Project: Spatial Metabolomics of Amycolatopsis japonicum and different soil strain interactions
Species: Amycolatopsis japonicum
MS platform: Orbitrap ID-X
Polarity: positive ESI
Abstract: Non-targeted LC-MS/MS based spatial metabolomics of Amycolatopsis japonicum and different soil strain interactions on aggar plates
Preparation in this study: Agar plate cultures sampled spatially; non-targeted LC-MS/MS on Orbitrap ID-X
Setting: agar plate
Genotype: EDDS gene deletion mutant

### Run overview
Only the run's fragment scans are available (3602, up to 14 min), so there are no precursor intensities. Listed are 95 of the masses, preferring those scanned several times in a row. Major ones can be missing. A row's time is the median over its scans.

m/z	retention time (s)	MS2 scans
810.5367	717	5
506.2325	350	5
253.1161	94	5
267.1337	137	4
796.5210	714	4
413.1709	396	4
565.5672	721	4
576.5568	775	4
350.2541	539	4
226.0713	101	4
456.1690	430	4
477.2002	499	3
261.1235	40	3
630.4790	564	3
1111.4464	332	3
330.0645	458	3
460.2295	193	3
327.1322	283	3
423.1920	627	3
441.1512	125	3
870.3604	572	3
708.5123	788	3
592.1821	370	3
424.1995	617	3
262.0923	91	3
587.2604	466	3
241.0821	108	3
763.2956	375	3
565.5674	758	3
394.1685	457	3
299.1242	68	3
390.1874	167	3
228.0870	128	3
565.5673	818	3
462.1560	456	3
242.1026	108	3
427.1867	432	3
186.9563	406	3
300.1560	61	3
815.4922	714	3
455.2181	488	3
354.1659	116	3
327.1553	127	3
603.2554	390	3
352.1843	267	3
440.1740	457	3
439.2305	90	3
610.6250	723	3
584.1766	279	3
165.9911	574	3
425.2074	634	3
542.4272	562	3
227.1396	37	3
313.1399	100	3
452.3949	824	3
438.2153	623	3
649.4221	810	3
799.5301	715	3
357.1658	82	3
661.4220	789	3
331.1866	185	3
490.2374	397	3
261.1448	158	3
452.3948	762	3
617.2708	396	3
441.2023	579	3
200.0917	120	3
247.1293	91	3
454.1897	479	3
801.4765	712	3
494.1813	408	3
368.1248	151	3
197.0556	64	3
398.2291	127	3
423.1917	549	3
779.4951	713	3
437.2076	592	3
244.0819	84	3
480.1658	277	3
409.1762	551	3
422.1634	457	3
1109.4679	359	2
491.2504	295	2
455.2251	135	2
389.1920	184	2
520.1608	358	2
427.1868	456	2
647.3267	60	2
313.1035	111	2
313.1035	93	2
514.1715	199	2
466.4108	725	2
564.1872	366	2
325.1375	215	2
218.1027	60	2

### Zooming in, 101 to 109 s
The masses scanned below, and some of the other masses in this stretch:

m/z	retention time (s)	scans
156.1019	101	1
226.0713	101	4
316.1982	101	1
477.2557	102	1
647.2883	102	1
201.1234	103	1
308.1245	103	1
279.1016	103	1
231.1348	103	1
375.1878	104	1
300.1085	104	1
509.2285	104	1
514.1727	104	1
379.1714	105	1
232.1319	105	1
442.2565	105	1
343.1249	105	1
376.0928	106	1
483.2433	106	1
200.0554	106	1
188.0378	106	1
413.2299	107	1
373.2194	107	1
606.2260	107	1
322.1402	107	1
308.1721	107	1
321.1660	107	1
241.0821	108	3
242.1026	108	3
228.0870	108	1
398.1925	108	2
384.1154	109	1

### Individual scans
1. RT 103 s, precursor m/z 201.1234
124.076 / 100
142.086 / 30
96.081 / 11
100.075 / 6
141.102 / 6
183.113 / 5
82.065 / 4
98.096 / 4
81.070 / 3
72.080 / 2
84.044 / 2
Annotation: Ion formula C9H17N2O3+; adduct and structure open. May be an in-source fragment. (p = 0.99).
Fragment ions: m/z 96.081 C6H10N+ | m/z 100.075 C5H10NO+ | m/z 124.076 C7H10NO+ (loss of C2H7NO2) | m/z 141.102 C7H13N2O+ (loss of C2H4O2) | m/z 142.086 C7H12NO2+ (loss of C2H5NO) | m/z 183.113 C9H15N2O2+ (loss of H2O)

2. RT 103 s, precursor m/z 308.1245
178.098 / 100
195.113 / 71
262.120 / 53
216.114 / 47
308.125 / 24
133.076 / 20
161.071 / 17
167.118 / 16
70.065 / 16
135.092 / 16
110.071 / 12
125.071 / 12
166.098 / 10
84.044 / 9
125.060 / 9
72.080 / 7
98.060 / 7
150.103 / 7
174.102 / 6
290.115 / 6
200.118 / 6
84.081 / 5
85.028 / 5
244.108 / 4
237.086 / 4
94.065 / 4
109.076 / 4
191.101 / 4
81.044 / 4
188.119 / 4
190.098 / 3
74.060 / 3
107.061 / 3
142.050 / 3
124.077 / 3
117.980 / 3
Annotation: Ion C14H18N3O5+, likely [M+H]+ of C14H17N3O5; structure open. (p = 0.72). Likely class: Carboxylic acids and derivatives.
Fragment ions: m/z 70.065 C4H8N+ | m/z 72.080 C4H10N+ | m/z 84.044 C4H6NO+ | m/z 84.081 C5H10N+ | m/z 85.028 C4H5O2+ | m/z 94.065 C6H8N+ | m/z 98.060 C5H8NO+ | m/z 110.071 C5H8N3+ | m/z 125.060 C7H9O2+ | m/z 125.071 C6H9N2O+ | m/z 133.076 C8H9N2+ | m/z 135.092 C8H11N2+ | m/z 150.103 C8H12N3+ | m/z 161.071 C9H9N2O+ | m/z 166.098 C8H12N3O+ | m/z 167.118 C9H15N2O+ | m/z 174.102 C10H12N3+ | m/z 178.098 C9H12N3O+ | m/z 195.113 C10H15N2O2+ | m/z 200.118 C12H14N3+ | m/z 216.114 C12H14N3O+ (loss of C2H4O4) | m/z 237.086 C11H13N2O4+ (loss of C3H5NO) | m/z 244.108 C13H14N3O2+ (loss of CH2O2 + H2O) | m/z 308.125 precursor

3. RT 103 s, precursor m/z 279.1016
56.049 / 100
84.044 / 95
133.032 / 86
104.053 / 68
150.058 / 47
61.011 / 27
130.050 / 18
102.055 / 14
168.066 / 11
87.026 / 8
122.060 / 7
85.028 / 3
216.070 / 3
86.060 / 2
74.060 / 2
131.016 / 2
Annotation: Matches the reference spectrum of gamma-Glutamylmethionine. Formula C10H18N2O5S, ion [M+H]+, structure CSCCC(N=C(O)CCC(N)C(=O)O)C(=O)O. (Organic acids and derivatives > Carboxylic acids and derivatives).
Fragment ions: m/z 56.049 C3H6N+ | m/z 61.011 C2H5S+ | m/z 84.044 C4H6NO+ | m/z 87.026 C4H7S+ | m/z 102.055 C4H8NO2+ | m/z 104.053 C4H10NS+ | m/z 122.060 C7H8NO+ | m/z 130.050 C5H8NO3+ | m/z 133.032 C5H9O2S+ | m/z 150.058 C5H12NO2S+ | m/z 168.066 C8H10NO3+

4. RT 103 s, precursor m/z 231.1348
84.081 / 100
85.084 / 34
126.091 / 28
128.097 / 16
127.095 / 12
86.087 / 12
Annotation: Likely N,N'-Diacetyl-lysine, CC(=O)NCCCCC(NC(C)=O)C(=O)O (C10H18N2O4, [M+H]+). (p = 0.75).
Ranked candidates for C10H18N2O4 [M+H]+: 0.75 N,N'-Diacetyl-lysine, CC(=O)NCCCCC(NC(C)=O)C(=O)O | 0.25 not listed
Fragment ions: m/z 84.081 C5H10N+ | m/z 126.091 C7H12NO+

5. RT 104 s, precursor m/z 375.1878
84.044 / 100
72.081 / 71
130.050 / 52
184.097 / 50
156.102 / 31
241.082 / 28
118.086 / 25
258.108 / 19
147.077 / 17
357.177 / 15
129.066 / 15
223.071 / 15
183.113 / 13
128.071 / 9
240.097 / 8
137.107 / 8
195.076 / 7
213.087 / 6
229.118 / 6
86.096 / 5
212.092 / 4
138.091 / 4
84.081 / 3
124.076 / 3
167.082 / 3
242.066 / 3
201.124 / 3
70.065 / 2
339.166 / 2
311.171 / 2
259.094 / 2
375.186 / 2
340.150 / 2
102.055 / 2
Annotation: Ion C15H27N4O7+, likely [M+H]+ of C15H26N4O7; structure open. (p = 0.99). Likely class: Carboxylic acids and derivatives.
Ranked candidates for C15H26N4O7 [M+H]+: 0.15 CC(C)C(NC(=O)CCC(N)C(=O)NC(CCC(N)=O)C(=O)O)C(=O)O (in silico) | 0.85 not listed
Fragment ions: m/z 72.081 C4H10N+ | m/z 84.044 C4H6NO+ | m/z 86.096 C5H12N+ | m/z 118.086 C5H12NO2+ | m/z 128.071 C6H10NO2+ | m/z 129.066 C5H9N2O2+ | m/z 130.050 C5H8NO3+ | m/z 137.107 C8H13N2+ | m/z 147.077 C5H11N2O3+ | m/z 156.102 C8H14NO2+ | m/z 183.113 C9H15N2O2+ | m/z 184.097 C9H14NO3+ | m/z 195.076 C9H11N2O3+ | m/z 212.092 C10H14NO4+ | m/z 213.087 C9H13N2O4+ | m/z 229.118 C10H17N2O4+ | m/z 240.097 C10H14N3O4+ | m/z 241.082 C10H13N2O5+ | m/z 258.108 C10H16N3O5+ | m/z 357.177 C15H25N4O6+ (loss of H2O) | m/z 375.186 precursor

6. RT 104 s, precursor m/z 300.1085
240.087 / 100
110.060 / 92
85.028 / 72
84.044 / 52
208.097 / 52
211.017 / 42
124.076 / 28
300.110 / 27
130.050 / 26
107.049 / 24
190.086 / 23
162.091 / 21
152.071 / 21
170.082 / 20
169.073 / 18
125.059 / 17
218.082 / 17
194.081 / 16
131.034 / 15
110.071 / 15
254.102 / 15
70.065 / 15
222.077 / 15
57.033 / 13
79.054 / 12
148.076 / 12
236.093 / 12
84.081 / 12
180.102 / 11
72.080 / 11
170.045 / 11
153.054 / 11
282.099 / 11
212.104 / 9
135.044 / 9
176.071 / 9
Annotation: Ion C13H18NO7+, likely [M+H]+ of C13H17NO7; structure open. (p = 0.95). Likely class: Carboxylic acids and derivatives.
Fragment ions: m/z 57.033 C3H5O+ | m/z 70.065 C4H8N+ | m/z 72.080 C4H10N+ | m/z 79.054 C6H7+ | m/z 84.044 C4H6NO+ | m/z 84.081 C5H10N+ | m/z 85.028 C4H5O2+ | m/z 107.049 C7H7O+ | m/z 110.060 C6H8NO+ | m/z 124.076 C7H10NO+ | m/z 125.059 C7H9O2+ | m/z 130.050 C5H8NO3+ | m/z 131.034 C5H7O4+ | m/z 135.044 C8H7O2+ | m/z 148.076 C9H10NO+ | m/z 152.071 C8H10NO2+ | m/z 153.054 C8H9O3+ | m/z 162.091 C10H12NO+ | m/z 169.073 C8H11NO3+• | m/z 170.045 C7H8NO4+ | m/z 170.082 C8H12NO3+ | m/z 176.071 C10H10NO2+ | m/z 180.102 C10H14NO2+ | m/z 190.086 C11H12NO2+ | m/z 194.081 C10H12NO3+ | m/z 208.097 C11H14NO3+ (loss of C2H4O4) | m/z 218.082 C12H12NO3+ | m/z 240.087 C11H14NO5+ (loss of C2H4O2) | m/z 254.102 C12H16NO5+ (loss of CH2O2) | m/z 300.110 precursor

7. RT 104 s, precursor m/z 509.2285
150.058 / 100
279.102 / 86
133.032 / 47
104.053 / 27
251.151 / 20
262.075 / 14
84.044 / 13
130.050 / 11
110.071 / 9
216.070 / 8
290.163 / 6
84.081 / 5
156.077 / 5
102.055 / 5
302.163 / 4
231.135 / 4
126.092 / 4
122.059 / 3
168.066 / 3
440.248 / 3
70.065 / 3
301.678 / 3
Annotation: Small ions: 130.050 C5H8NO3+, 110.071 C5H8N3+, 84.081 C5H10N+, 84.044 C4H6NO+. No formula scored well. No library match.

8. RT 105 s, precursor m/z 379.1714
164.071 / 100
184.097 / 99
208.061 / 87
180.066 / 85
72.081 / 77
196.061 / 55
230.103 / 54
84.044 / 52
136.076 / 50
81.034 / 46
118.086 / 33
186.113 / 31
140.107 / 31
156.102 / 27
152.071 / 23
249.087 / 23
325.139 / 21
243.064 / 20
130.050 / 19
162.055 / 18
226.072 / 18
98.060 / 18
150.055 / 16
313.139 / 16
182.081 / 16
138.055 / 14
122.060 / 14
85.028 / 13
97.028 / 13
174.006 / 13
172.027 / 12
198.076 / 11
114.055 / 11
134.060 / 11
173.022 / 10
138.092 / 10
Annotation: Losses from the precursor: 3 H2O to 325.139. Small ions: 156.102 C8H14NO2+, 152.071 C8H10NO2+, 140.107 C8H14NO+, 138.092 C8H12NO+, 138.055 C7H8NO2+, 136.076 C8H10NO+, 130.050 C5H8NO3+, 122.060 C7H8NO+, 118.086 C5H12NO2+, 114.055 C5H8NO2+, 98.060 C5H8NO+, 97.028 C5H5O2+, 85.028 C4H5O2+, 84.044 C4H6NO+, 81.034 C5H5O+, 72.081 C4H10N+. No formula scored well. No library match.

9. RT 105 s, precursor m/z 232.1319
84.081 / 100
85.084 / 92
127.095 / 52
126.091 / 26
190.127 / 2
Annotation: Small ions: 126.091 C7H12NO+, 84.081 C5H10N+. No formula scored well. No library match.

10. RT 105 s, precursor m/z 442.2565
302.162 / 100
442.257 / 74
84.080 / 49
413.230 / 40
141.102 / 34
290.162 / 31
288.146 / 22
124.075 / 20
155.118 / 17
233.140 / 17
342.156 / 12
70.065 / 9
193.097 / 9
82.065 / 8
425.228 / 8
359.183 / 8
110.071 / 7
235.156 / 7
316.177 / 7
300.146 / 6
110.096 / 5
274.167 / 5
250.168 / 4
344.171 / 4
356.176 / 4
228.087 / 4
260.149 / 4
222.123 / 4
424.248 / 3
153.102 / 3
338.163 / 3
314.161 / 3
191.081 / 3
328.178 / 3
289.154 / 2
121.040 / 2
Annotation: Ion C22H32N7O3+, likely [M+H]+ of C22H31N7O3; structure open. (p = 0.78).
Fragment ions: m/z 70.065 C4H8N+ | m/z 82.065 C5H8N+ | m/z 84.080 C5H10N+ | m/z 110.071 C5H8N3+ | m/z 110.096 C7H12N+ | m/z 124.075 C7H10NO+ | m/z 141.102 C7H13N2O+ | m/z 155.118 C8H15N2O+ | m/z 193.097 C10H13N2O2+ | m/z 233.140 C12H17N4O+ | m/z 235.156 C12H19N4O+ | m/z 274.167 C14H20N5O+ | m/z 288.146 C14H18N5O2+ | m/z 290.162 C14H20N5O2+ | m/z 300.146 C15H18N5O2+ | m/z 302.162 C15H20N5O2+ | m/z 316.177 C16H22N5O2+ | m/z 342.156 C17H20N5O3+ | m/z 344.171 C17H22N5O3+ (loss of C5H10N2) | m/z 359.183 C17H23N6O3+ (loss of C5H9N) | m/z 413.230 C21H29N6O3+ (loss of CH3N) | m/z 442.257 precursor

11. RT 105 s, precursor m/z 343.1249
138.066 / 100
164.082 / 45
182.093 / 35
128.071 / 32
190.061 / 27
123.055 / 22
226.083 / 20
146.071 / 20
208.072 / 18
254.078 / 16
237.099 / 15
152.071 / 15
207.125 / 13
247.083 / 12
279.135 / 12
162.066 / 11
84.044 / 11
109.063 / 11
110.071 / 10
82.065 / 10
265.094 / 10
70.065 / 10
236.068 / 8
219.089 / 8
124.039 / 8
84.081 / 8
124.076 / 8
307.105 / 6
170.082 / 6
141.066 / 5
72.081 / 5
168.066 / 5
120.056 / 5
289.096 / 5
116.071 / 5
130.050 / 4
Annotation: Ion C13H19N4O7+, likely [M+H]+ of C13H18N4O7; structure open. (p = 0.94).
Fragment ions: m/z 70.065 C4H8N+ | m/z 72.081 C4H10N+ | m/z 82.065 C5H8N+ | m/z 84.044 C4H6NO+ | m/z 84.081 C5H10N+ | m/z 109.063 C5H7N3+• | m/z 110.071 C5H8N3+ | m/z 116.071 C5H10NO2+ | m/z 120.056 C6H6N3+ | m/z 123.055 C6H7N2O+ | m/z 124.039 C6H6NO2+ | m/z 124.076 C7H10NO+ | m/z 128.071 C6H10NO2+ | m/z 130.050 C5H8NO3+ | m/z 138.066 C6H8N3O+ | m/z 141.066 C6H9N2O2+ | m/z 146.071 C8H8N3+ | m/z 152.071 C8H10NO2+ | m/z 162.066 C8H8N3O+ | m/z 164.082 C8H10N3O+ | m/z 168.066 C8H10NO3+ | m/z 170.082 C8H12NO3+ | m/z 182.093 C8H12N3O2+ | m/z 190.061 C9H8N3O2+ | m/z 207.125 C10H15N4O+ | m/z 208.072 C9H10N3O3+ | m/z 226.083 C9H12N3O4+ | m/z 237.099 C10H13N4O3+ | m/z 247.083 C11H11N4O3+ | m/z 254.078 C10H12N3O5+ (loss of C3H7NO2) | m/z 265.094 C11H13N4O4+ (loss of C2H6O3)

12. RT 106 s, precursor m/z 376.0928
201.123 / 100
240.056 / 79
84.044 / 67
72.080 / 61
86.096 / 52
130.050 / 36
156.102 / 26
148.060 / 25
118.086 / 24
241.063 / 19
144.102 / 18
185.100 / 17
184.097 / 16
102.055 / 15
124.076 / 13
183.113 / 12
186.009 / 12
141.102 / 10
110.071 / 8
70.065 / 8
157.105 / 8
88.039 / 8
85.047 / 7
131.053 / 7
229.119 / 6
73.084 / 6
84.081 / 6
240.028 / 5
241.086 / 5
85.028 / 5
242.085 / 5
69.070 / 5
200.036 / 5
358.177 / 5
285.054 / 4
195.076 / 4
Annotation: Small ions: 156.102 C8H14NO2+, 148.060 C5H10NO4+, 144.102 C7H14NO2+, 141.102 C7H13N2O+, 130.050 C5H8NO3+, 124.076 C7H10NO+, 118.086 C5H12NO2+, 110.071 C5H8N3+, 102.055 C4H8NO2+, 88.039 C3H6NO2+, 86.096 C5H12N+, 85.028 C4H5O2+, 84.081 C5H10N+, 84.044 C4H6NO+, 72.080 C4H10N+, 70.065 C4H8N+. Tentative formulas, best first: C12H18N5O7S+ 0.22. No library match.

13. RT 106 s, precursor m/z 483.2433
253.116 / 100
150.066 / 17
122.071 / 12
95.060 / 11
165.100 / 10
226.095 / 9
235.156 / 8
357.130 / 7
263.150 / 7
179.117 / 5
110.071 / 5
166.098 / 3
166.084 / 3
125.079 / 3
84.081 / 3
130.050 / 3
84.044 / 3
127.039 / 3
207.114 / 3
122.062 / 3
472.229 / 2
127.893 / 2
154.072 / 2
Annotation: Elutes with scan 4, and together they fit one molecule, C10H18N2O4, as [M+H]+ there and [2M+Na]+ here. The ion is then C20H36N4NaO8+.
Fragment ions: m/z 95.060 C5H7N2+ | m/z 110.071 C5H8N3+ | m/z 122.071 C6H8N3+ | m/z 150.066 C7H8N3O+ | m/z 165.100 C7H14N2NaO+ | m/z 179.117 C10H15N2O+ | m/z 253.116 C10H18N2NaO4+ | m/z 263.150 C13H19N4O2+

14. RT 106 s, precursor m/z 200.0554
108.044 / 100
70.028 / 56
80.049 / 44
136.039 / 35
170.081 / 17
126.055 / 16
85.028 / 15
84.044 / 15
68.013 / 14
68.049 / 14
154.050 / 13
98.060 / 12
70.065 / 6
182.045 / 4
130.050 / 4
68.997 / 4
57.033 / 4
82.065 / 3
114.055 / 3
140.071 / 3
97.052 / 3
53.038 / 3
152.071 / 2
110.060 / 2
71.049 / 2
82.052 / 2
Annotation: Ion C8H10NO5+, likely [M+H]+ of C8H9NO5; structure open. (p = 0.95).
Ranked candidates for C8H9NO5 [M+H]+: 0.36 Clavulanic acid, O=C(O)C1C(=CCO)OC2CC(=O)N21 | 0.14 2-[6-(carboxymethyl)-2H-1,4-oxazin-3-yl]acetic acid, O=C(O)CC1=CN=C(CC(=O)O)CO1 | 0.09 2-(prop-2-ynoylamino)pentanedioic acid, C#CC(=O)NC(CCC(=O)O)C(=O)O | 0.07 O=CC=C1NC(CCC(=O)O)C(=O)O1 | 0.34 not listed
Fragment ions: m/z 68.013 C3H2NO+ | m/z 68.049 C4H6N+ | m/z 68.997 C3HO2+ | m/z 70.028 C3H4NO+ | m/z 70.065 C4H8N+ | m/z 80.049 C5H6N+ | m/z 84.044 C4H6NO+ | m/z 85.028 C4H5O2+ | m/z 98.060 C5H8NO+ | m/z 108.044 C6H6NO+ (loss of C2H4O4) | m/z 126.055 C6H8NO2+ (loss of C2H2O3) | m/z 130.050 C5H8NO3+ (loss of C3H2O2) | m/z 136.039 C7H6NO2+ (loss of CH2O2 + H2O) | m/z 154.050 C7H8NO3+ (loss of CH2O2) | m/z 182.045 C8H8NO4+ (loss of H2O)

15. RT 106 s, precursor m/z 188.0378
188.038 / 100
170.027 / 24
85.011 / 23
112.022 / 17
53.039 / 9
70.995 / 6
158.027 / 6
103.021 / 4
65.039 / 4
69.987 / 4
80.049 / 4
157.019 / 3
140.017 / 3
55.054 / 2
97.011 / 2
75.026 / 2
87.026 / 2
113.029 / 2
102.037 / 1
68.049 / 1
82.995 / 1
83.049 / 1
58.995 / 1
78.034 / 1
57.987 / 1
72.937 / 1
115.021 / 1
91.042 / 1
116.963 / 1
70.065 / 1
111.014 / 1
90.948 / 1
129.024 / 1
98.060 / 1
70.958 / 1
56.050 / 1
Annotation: Ion C7H10NO3S+, likely [M+H]+ of C7H9NO3S; structure open. (p = 0.99). Likely class: Azoles.
Ranked candidates for C7H9NO3S [M+H]+: 0.20 5-(2-hydroxyethyl)-4-methyl-1,3-thiazole-2-carboxylic acid, Cc1nc(C(=O)O)sc1CCO | 0.80 not listed
Fragment ions: m/z 53.039 C4H5+ | m/z 55.054 C4H7+ | m/z 58.995 C2H3S+ | m/z 65.039 C5H5+ | m/z 68.049 C4H6N+ | m/z 70.995 C3H3S+ | m/z 75.026 C3H7S+ | m/z 78.034 C5H4N+ | m/z 80.049 C5H6N+ | m/z 82.995 C4H3S+ | m/z 83.049 C5H7O+ | m/z 85.011 C4H5S+ | m/z 87.026 C4H7S+ | m/z 97.011 C5H5S+ (loss of C2H5NO3) | m/z 102.037 C4H8NS+ (loss of C3H2O3) | m/z 103.021 C4H7OS+ (loss of C3H3NO2) | m/z 112.022 C5H6NS+ (loss of C2H4O3) | m/z 115.021 C5H7OS+ (loss of C2H3NO2) | m/z 140.017 C6H6NOS+ (loss of CH4O2) | m/z 157.019 C6H7NO2S+• | m/z 158.027 C6H8NO2S+ (loss of CH2O) | m/z 170.027 C7H8NO2S+ (loss of H2O) | m/z 188.038 precursor

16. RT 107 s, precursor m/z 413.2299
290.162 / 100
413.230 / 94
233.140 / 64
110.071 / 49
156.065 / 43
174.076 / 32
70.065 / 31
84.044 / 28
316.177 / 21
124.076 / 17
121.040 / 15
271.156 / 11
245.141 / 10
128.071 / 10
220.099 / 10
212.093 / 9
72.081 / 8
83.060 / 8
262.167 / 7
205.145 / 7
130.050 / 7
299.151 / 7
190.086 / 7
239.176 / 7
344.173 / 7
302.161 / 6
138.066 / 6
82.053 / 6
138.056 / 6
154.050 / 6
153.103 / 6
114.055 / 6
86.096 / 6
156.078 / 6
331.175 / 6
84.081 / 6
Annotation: Small ions: 174.076 C7H12NO4+, 156.065 C7H10NO3+, 154.050 C7H8NO3+, 153.103 C8H13N2O+, 138.066 C6H8N3O+, 130.050 C5H8NO3+, 128.071 C6H10NO2+, 124.076 C7H10NO+, 114.055 C5H8NO2+, 110.071 C5H8N3+, 86.096 C5H12N+, 84.081 C5H10N+, 84.044 C4H6NO+, 83.060 C4H7N2+, 72.081 C4H10N+, 70.065 C4H8N+. Tentative formulas, best first: C21H29N6O3+ 0.14. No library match.

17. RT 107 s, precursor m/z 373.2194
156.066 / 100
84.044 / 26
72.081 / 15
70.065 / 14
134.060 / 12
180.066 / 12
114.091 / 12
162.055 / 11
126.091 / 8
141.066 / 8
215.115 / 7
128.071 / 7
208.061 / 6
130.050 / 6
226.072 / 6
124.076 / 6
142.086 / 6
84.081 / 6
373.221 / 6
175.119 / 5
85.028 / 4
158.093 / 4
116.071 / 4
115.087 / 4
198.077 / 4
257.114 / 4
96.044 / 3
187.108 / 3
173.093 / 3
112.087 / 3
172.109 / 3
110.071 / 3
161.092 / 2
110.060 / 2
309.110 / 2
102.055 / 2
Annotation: Small ions: 156.066 C7H10NO3+, 142.086 C7H12NO2+, 141.066 C6H9N2O2+, 130.050 C5H8NO3+, 128.071 C6H10NO2+, 126.091 C7H12NO+, 124.076 C7H10NO+, 114.091 C6H12NO+, 84.081 C5H10N+, 84.044 C4H6NO+, 72.081 C4H10N+, 70.065 C4H8N+. Tentative formulas, best first: C15H29N6O5+ 0.28. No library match.

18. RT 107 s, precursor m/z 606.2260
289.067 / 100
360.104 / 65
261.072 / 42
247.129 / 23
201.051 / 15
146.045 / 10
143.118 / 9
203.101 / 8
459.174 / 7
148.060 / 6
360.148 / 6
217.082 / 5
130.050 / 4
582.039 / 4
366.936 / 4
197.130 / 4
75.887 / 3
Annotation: Small ions: 148.060 C5H10NO4+, 146.045 C5H8NO4+, 143.118 C7H15N2O+. No formula scored well. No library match.

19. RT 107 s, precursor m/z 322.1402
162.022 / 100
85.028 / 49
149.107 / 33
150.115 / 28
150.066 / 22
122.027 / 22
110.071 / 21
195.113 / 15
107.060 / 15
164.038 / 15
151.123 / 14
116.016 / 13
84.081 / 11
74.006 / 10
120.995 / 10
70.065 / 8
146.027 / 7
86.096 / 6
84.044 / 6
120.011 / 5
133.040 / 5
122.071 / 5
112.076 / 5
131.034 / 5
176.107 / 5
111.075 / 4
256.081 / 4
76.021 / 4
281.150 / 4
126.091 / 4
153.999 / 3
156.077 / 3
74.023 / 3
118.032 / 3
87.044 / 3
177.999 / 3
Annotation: Small ions: 151.123 C9H15N2+, 149.107 C9H13N2+, 110.071 C5H8N3+, 107.060 C6H7N2+, 86.096 C5H12N+, 85.028 C4H5O2+, 84.081 C5H10N+, 84.044 C4H6NO+, 70.065 C4H8N+. No formula scored well. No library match.

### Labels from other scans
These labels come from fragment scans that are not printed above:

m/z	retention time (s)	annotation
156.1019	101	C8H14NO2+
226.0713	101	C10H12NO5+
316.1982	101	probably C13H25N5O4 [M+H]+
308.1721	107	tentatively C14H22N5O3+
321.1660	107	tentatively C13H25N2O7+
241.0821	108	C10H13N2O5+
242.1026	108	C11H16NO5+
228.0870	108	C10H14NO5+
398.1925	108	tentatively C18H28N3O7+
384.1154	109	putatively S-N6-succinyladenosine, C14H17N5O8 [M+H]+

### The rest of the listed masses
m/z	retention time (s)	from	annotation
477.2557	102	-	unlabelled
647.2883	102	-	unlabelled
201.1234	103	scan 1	C9H17N2O3+
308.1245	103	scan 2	probably C14H17N3O5 [M+H]+
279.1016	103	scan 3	putatively gamma-Glutamylmethionine, C10H18N2O5S [M+H]+
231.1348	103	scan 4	likely N,N'-Diacetyl-lysine, C10H18N2O4 [M+H]+
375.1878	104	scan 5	probably C15H26N4O7 [M+H]+
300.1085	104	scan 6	probably C13H17NO7 [M+H]+
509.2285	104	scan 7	unlabelled
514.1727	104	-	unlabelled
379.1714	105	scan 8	unlabelled
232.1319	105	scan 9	unlabelled
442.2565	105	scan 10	probably C22H31N7O3 [M+H]+
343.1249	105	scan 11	probably C13H18N4O7 [M+H]+
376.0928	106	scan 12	unlabelled
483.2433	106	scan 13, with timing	probably [2M+Na]+ of the molecule that gives 231.1348 (likely N,N'-Diacetyl-lysine)
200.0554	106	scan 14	probably C8H9NO5 [M+H]+
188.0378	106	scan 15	probably C7H9NO3S [M+H]+
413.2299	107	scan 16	unlabelled
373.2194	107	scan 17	unlabelled
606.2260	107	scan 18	unlabelled
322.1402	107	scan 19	unlabelled

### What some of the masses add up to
- At 103 s, 2 masses probably come from one molecule, likely N,N'-Diacetyl-lysine (C10H18N2O4): 231.1348 [M+H]+ and 483.2433 [2M+Na]+.